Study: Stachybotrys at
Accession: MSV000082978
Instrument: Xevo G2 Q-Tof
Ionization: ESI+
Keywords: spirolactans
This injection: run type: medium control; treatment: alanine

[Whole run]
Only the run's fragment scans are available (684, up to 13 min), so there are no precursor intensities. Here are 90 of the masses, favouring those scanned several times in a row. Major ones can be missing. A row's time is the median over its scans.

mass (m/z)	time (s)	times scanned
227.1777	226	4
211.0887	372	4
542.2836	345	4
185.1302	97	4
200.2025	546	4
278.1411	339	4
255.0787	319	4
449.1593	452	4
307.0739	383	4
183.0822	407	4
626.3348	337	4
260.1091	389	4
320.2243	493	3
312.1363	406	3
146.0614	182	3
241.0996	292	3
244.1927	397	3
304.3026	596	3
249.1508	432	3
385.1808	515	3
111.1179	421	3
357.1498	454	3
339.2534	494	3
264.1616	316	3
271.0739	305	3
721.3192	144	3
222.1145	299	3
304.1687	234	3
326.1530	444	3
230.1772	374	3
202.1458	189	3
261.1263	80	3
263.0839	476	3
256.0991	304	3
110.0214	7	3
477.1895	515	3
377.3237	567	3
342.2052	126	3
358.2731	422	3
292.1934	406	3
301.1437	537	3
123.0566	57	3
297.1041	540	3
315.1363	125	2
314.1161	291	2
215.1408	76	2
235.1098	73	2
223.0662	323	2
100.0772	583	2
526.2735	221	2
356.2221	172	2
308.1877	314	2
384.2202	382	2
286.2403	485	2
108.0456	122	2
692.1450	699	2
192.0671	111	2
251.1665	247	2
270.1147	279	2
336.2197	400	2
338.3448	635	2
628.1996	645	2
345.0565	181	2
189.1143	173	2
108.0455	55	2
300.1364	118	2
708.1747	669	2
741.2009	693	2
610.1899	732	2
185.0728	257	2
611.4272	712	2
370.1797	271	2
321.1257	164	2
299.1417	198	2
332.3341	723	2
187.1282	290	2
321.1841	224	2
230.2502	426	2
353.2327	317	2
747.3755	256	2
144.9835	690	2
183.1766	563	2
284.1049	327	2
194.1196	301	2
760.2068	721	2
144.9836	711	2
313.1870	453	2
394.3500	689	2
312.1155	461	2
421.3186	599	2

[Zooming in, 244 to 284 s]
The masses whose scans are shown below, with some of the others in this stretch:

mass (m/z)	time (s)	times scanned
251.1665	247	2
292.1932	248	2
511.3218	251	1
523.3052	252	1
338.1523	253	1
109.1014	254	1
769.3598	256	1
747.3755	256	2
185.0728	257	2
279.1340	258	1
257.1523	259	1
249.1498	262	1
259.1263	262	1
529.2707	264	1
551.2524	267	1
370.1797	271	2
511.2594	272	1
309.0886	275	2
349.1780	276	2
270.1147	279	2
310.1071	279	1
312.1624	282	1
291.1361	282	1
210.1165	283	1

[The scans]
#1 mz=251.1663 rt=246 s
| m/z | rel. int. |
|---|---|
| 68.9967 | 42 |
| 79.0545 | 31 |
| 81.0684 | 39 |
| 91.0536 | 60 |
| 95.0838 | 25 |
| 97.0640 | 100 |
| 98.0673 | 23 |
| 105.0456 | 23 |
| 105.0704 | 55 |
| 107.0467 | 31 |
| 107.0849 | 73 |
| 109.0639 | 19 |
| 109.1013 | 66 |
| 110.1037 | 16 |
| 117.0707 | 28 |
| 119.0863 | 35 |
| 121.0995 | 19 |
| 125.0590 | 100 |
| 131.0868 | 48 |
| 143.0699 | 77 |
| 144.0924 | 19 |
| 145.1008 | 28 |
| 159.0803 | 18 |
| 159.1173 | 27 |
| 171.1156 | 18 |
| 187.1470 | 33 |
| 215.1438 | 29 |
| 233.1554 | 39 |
The ion is C15H23O3+.
Peaks:
  215.1438 = C15H19O+ (loss of 2 H2O)
  187.1470 = C14H19+ (loss of CH2O2 + H2O)
  171.1156 = C13H15+
  159.1173 = C12H15+ (loss of C3H8O3)
  145.1008 = C11H13+
  144.0924 = C11H12+•
  143.0699 = C7H11O3+
  125.0590 = C7H9O2+
  119.0863 = C9H11+
  109.1013 = C8H13+
  109.0639 = C7H9O+
  107.0849 = C8H11+
  105.0704 = C8H9+
  97.0640 = C6H9O+
  91.0536 = C7H7+
  79.0545 = C6H7+
  68.9967 = C3HO2+

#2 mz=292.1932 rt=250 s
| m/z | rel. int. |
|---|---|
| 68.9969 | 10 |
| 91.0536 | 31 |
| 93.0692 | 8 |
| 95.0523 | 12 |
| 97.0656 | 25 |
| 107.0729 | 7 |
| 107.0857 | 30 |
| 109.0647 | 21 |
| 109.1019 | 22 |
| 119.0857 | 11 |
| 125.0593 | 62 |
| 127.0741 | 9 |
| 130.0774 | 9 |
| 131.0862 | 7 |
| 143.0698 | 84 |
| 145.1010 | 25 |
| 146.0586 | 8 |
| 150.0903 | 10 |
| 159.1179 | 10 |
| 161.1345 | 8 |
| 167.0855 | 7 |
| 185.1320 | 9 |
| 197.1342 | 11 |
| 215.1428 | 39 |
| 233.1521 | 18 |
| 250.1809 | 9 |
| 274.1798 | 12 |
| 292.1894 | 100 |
The ion is C17H26NO3+.
Peaks:
  292.1894 = C17H26NO3+ (precursor)
  274.1798 = C17H24NO2+ (loss of H2O)
  250.1809 = C15H24NO2+ (loss of C2H2O)
  233.1521 = C15H21O2+ (loss of C2H5NO)
  215.1428 = C15H19O+ (loss of C2H7NO2)
  185.1320 = C14H17+
  150.0903 = C9H12NO+
  146.0586 = C9H8NO+
  145.1010 = C11H13+
  143.0698 = C7H11O3+
  131.0862 = C10H11+
  130.0774 = C10H10+•
  127.0741 = C7H11O2+
  125.0593 = C7H9O2+
  119.0857 = C9H11+
  109.1019 = C8H13+
  109.0647 = C7H9O+
  107.0857 = C8H11+
  93.0692 = C7H9+
  91.0536 = C7H7+
  68.9969 = C3HO2+

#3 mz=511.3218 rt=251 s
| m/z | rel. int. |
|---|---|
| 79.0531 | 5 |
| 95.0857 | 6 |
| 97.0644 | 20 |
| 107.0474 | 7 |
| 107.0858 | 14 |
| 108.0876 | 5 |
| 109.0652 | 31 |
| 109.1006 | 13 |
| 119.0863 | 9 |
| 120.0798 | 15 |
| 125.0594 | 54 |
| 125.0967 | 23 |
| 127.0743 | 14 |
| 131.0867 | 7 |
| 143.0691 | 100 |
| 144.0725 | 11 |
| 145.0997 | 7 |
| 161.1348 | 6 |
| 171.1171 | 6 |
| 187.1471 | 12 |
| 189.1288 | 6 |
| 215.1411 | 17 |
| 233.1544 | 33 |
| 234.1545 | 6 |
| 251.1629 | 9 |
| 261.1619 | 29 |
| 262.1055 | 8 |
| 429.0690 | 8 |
Small ions: 171.1171 C13H15+, 125.0967 C8H13O+, 120.0798 C8H10N+, 109.1006 C8H13+, 109.0652 C7H9O+, 107.0858 C8H11+, 95.0857 C7H11+. Tentative formulas, best first: C30H43N2O5+, score 0.26.

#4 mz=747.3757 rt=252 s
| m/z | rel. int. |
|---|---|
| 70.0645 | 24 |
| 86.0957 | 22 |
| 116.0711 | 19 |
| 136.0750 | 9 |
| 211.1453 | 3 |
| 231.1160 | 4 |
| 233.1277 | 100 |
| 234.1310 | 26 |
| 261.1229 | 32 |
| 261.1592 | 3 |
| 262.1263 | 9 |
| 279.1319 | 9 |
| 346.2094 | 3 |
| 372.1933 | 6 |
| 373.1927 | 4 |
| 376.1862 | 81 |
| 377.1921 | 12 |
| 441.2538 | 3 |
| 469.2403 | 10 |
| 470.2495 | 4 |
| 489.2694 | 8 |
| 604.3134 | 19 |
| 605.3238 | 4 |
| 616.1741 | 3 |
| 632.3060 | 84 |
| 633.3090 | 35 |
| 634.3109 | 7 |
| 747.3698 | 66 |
Ion C39H51N6O9+, likely [M+H]+ of C39H50N6O9; structure open. Class: Polypeptides.
Chance of each structure for C39H50N6O9 [M+H]+:
  16% CC(C)CC(NC(=O)C(Cc1ccccc1)NC(=O)C1CCC(=O)N1)C(=O)N1CCCC1C(=O)NC(Cc1ccc(O)cc1)C(=O)N1CCCC1C(=O)O (in silico)
  84% something else
Peaks:
  747.3698 = C39H51N6O9+ (precursor)
  632.3060 = C34H42N5O7+
  489.2694 = C25H37N4O6+
  376.1862 = C19H26N3O5+
  372.1933 = C25H26NO2+
  279.1319 = C14H19N2O4+
  261.1229 = C14H17N2O3+
  233.1277 = C13H17N2O2+
  136.0750 = C8H10NO+
  116.0711 = C5H10NO2+
  86.0957 = C5H12N+
  70.0645 = C4H8N+

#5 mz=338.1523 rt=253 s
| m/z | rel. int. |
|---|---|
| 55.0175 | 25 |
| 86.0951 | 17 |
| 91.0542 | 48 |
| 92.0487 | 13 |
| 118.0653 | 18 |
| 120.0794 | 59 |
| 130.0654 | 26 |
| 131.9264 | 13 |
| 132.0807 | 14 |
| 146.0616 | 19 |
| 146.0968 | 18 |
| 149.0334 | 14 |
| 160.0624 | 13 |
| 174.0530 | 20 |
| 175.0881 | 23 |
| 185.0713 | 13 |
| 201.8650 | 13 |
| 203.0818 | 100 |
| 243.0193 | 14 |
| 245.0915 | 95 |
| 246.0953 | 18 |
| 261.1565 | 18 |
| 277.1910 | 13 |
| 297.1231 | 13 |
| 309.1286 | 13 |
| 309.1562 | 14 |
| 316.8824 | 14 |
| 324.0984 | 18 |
Small ions: 146.0968 C10H12N+, 132.0807 C9H10N+, 130.0654 C9H8N+, 118.0653 C8H8N+, 92.0487 C6H6N+, 91.0542 C7H7+, 86.0951 C5H12N+, 55.0175 C3H3O+.

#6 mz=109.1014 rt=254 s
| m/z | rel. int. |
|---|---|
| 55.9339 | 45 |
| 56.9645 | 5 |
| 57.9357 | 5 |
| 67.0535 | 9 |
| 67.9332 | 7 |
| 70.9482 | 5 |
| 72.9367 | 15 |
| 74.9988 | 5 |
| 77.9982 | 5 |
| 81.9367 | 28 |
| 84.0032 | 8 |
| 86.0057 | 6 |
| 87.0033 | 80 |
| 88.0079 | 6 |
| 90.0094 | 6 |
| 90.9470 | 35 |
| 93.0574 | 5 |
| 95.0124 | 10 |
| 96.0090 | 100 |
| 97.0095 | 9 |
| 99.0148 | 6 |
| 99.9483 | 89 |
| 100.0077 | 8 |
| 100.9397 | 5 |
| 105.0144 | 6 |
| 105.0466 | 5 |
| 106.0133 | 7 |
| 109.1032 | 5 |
Tentative composition C8H13+. The call may need more than this one scan. Some main peaks are unassigned, so the spectrum may be mixed.

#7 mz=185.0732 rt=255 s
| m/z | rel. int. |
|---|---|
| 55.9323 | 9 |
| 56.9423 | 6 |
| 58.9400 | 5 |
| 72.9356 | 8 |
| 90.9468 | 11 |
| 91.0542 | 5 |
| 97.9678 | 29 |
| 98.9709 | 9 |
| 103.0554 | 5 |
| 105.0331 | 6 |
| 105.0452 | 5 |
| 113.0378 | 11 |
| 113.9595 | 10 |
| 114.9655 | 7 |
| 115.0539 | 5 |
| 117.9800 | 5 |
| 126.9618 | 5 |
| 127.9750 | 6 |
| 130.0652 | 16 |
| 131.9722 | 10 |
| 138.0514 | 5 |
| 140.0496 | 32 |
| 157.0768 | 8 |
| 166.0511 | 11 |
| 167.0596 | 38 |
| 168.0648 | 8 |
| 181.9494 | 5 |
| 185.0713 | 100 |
Tentative composition C11H9N2O+.

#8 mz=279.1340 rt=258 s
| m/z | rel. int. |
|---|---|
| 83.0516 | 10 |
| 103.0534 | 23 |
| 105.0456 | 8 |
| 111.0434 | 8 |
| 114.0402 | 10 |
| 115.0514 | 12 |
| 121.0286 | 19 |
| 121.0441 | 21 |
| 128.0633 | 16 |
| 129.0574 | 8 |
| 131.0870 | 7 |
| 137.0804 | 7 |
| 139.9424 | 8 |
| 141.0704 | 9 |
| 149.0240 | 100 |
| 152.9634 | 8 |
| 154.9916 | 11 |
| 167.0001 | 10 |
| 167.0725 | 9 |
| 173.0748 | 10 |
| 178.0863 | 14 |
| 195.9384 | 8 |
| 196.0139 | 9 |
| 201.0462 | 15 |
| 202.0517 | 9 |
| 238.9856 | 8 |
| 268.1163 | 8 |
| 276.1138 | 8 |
Small ions: 141.0704 C11H9+, 103.0534 C8H7+.

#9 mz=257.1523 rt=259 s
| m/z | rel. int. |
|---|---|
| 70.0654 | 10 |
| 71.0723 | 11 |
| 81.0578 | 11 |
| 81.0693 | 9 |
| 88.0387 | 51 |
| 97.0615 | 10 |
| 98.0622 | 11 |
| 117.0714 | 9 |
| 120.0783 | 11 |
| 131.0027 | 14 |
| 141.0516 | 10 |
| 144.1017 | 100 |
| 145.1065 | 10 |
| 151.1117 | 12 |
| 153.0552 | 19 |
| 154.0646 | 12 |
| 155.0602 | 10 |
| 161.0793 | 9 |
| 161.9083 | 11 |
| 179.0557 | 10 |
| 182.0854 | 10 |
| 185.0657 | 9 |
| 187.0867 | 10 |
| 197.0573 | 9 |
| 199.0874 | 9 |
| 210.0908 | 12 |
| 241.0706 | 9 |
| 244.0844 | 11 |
Small ions: 151.1117 C10H15O+, 81.0693 C6H9+, 70.0654 C4H8N+. Tentative formulas, best first: C12H21N2O4+, score 0.27.

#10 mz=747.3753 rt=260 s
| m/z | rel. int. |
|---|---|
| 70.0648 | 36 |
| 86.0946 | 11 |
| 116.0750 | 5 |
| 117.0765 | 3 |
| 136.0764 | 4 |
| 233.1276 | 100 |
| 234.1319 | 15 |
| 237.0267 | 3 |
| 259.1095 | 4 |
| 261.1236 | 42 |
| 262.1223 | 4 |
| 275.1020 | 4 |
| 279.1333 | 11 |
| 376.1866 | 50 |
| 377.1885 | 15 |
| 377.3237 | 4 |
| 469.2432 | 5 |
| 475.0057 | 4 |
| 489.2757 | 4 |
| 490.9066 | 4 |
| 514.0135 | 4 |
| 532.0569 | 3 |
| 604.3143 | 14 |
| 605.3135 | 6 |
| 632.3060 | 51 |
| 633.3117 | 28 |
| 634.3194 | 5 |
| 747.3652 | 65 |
Ion C39H51N6O9+, likely [M+H]+ of C39H50N6O9; structure open. Class: Polypeptides.
Chance of each structure for C39H50N6O9 [M+H]+:
  16% CC(C)CC(NC(=O)C(Cc1ccccc1)NC(=O)C1CCC(=O)N1)C(=O)N1CCCC1C(=O)NC(Cc1ccc(O)cc1)C(=O)N1CCCC1C(=O)O (in silico)
  84% something else
Peaks:
  747.3652 = C39H51N6O9+ (precursor)
  634.3194 = C34H44N5O7+
  633.3117 = C36H45N2O8+
  632.3060 = C34H42N5O7+
  376.1866 = C19H26N3O5+
  261.1236 = C14H17N2O3+
  233.1276 = C13H17N2O2+
  70.0648 = C4H8N+

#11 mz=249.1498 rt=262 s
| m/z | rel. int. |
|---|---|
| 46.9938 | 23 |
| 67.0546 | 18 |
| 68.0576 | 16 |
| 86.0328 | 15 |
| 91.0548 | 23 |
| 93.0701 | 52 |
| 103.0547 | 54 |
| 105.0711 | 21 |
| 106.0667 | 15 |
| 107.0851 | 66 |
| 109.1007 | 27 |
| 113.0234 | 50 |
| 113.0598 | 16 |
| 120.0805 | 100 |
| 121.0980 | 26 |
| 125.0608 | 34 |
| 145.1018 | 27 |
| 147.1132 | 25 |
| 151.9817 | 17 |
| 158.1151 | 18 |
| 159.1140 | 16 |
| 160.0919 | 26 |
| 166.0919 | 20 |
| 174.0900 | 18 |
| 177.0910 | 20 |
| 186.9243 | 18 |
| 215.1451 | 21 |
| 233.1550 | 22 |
Small ions: 145.1018 C11H13+, 113.0598 C6H9O2+, 113.0234 C5H5O3+, 109.1007 C8H13+, 107.0851 C8H11+, 103.0547 C8H7+, 93.0701 C7H9+, 91.0548 C7H7+, 67.0546 C5H7+.

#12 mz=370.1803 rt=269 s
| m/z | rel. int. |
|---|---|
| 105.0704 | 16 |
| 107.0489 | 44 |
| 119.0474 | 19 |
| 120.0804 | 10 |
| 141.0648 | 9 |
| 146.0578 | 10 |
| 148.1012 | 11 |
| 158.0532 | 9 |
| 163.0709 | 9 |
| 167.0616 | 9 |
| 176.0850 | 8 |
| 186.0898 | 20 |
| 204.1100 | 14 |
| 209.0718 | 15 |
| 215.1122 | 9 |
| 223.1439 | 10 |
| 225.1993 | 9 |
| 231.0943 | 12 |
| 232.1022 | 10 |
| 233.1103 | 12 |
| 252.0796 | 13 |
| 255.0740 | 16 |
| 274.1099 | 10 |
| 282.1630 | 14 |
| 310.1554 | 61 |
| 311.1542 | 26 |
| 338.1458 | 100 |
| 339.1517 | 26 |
Tentative composition C20H24N3O4+.

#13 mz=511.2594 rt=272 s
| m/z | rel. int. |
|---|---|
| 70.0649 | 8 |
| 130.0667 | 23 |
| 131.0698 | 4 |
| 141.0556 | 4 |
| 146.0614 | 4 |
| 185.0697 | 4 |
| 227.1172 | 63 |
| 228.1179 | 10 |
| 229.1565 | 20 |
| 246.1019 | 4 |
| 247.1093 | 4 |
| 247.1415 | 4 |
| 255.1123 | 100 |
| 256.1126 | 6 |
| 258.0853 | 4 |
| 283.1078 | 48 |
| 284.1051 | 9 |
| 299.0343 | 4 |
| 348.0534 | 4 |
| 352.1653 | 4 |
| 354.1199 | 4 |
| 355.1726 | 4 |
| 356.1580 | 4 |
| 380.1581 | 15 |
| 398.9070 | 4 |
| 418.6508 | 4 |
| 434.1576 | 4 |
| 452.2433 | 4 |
Ion C27H35N4O6+, likely [M+H]+ of C27H34N4O6; structure open.
Peaks:
  380.1581 = C21H22N3O4+
  356.1580 = C19H22N3O4+
  283.1078 = C16H15N2O3+
  256.1126 = C19H14N+
  255.1123 = C15H15N2O2+
  246.1019 = C16H12N3+
  227.1172 = C14H15N2O+
  70.0649 = C4H8N+

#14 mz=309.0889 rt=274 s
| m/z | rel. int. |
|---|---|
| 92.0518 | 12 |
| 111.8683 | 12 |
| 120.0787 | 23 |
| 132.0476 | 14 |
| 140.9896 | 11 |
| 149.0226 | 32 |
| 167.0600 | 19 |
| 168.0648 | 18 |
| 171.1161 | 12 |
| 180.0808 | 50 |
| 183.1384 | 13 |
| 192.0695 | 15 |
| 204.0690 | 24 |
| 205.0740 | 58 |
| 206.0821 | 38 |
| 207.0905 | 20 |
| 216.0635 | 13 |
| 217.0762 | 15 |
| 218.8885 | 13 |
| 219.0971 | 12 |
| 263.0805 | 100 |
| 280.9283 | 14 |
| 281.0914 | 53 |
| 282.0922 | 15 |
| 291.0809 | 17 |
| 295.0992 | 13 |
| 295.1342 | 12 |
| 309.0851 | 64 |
Ion C17H13N2O4+, likely [M+H]+ of C17H12N2O4; structure open.
Chance of each structure for C17H12N2O4 [M+H]+:
  49% Flazin, O=C(O)c1cc2c([nH]c3ccccc32)c(-c2ccc(CO)o2)n1
  51% something else
Peaks:
  309.0851 = C17H13N2O4+ (precursor)
  281.0914 = C16H13N2O3+ (loss of CO)
  263.0805 = C16H11N2O2+ (loss of CH2O2)
  217.0762 = C15H9N2+ (loss of C2H4O4)
  216.0635 = C12H10NO3+ (loss of C5H3NO)
  207.0905 = C14H11N2+
  206.0821 = C14H10N2+•
  205.0740 = C14H9N2+
  180.0808 = C13H10N+
  167.0600 = C11H7N2+
  149.0226 = C8H5O3+

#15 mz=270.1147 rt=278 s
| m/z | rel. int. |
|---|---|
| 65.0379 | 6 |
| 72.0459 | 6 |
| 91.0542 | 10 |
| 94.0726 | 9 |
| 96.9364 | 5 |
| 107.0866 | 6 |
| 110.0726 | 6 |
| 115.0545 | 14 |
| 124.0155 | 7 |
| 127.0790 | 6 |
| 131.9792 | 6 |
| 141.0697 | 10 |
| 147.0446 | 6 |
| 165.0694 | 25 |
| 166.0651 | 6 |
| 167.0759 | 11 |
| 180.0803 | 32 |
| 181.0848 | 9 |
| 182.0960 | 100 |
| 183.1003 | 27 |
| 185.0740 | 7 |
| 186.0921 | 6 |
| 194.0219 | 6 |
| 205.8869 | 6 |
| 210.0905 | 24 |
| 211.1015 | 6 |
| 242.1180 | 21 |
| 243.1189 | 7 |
Ion C16H16NO3+, likely [M+H]+ of C16H15NO3; structure open.
Peaks:
  242.1180 = C15H16NO2+ (loss of CO)
  210.0905 = C14H12NO+ (loss of C2H4O2)
  182.0960 = C13H12N+ (loss of C3H4O3)
  180.0803 = C13H10N+ (loss of C3H6O3)
  166.0651 = C12H8N+
  165.0694 = C13H9+
  147.0446 = C9H7O2+
  141.0697 = C11H9+
  115.0545 = C9H7+
  91.0542 = C7H7+
  65.0379 = C5H5+

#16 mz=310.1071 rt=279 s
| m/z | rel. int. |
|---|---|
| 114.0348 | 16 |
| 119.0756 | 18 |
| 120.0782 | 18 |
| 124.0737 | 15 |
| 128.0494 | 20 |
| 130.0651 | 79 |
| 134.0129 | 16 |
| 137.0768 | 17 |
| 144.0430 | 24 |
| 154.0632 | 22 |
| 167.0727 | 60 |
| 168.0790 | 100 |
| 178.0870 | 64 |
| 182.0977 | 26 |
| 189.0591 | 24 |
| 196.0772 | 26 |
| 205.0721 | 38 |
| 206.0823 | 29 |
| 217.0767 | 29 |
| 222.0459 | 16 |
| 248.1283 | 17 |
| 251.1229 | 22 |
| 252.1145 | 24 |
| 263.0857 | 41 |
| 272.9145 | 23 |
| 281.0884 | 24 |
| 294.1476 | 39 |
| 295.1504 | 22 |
Small ions: 130.0651 C9H8N+, 128.0494 C9H6N+.

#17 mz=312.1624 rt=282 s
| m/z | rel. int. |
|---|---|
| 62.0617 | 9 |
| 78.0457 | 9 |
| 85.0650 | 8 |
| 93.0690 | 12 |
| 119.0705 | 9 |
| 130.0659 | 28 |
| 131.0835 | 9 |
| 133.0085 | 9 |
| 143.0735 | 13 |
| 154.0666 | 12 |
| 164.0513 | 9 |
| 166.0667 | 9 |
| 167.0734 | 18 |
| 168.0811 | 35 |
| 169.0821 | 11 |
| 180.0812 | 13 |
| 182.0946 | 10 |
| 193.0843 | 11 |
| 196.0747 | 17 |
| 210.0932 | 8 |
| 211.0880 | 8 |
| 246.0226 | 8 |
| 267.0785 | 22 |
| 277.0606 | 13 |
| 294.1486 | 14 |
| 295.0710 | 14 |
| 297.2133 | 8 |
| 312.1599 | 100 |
Ion C19H22NO3+, likely [M+H]+ of C19H21NO3; structure open.

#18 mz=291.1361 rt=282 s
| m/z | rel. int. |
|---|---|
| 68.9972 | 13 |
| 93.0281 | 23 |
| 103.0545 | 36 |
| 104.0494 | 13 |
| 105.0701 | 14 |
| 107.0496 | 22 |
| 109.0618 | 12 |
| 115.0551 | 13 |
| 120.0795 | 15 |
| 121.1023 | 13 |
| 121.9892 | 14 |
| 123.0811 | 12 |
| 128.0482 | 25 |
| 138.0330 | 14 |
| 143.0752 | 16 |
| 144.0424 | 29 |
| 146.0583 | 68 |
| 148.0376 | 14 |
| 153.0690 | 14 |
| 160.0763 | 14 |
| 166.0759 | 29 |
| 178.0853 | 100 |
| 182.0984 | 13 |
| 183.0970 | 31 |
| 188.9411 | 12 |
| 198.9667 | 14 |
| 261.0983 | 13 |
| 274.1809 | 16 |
Tentative composition C15H19N2O4+.

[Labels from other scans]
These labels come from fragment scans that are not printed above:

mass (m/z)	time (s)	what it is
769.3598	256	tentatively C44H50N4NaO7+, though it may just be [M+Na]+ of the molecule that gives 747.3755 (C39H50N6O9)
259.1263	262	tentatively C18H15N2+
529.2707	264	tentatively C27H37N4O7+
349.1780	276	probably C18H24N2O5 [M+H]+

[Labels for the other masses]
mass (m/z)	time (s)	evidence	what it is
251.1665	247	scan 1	C15H23O3+
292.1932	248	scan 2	C17H26NO3+
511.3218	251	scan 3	unknown
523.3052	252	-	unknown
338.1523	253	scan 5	unknown
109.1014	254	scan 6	tentatively C8H13+ (the spectrum may be mixed)
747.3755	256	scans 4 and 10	probably C39H50N6O9 [M+H]+
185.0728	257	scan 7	tentatively C11H9N2O+
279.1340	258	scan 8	unknown
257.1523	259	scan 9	unknown
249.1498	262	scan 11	unknown
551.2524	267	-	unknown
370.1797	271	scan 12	tentatively C20H24N3O4+
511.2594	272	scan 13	probably C27H34N4O6 [M+H]+
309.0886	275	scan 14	probably C17H12N2O4 [M+H]+
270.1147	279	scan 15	probably C16H15NO3 [M+H]+
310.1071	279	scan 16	unknown
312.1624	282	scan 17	probably C19H21NO3 [M+H]+
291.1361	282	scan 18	tentatively C15H19N2O4+
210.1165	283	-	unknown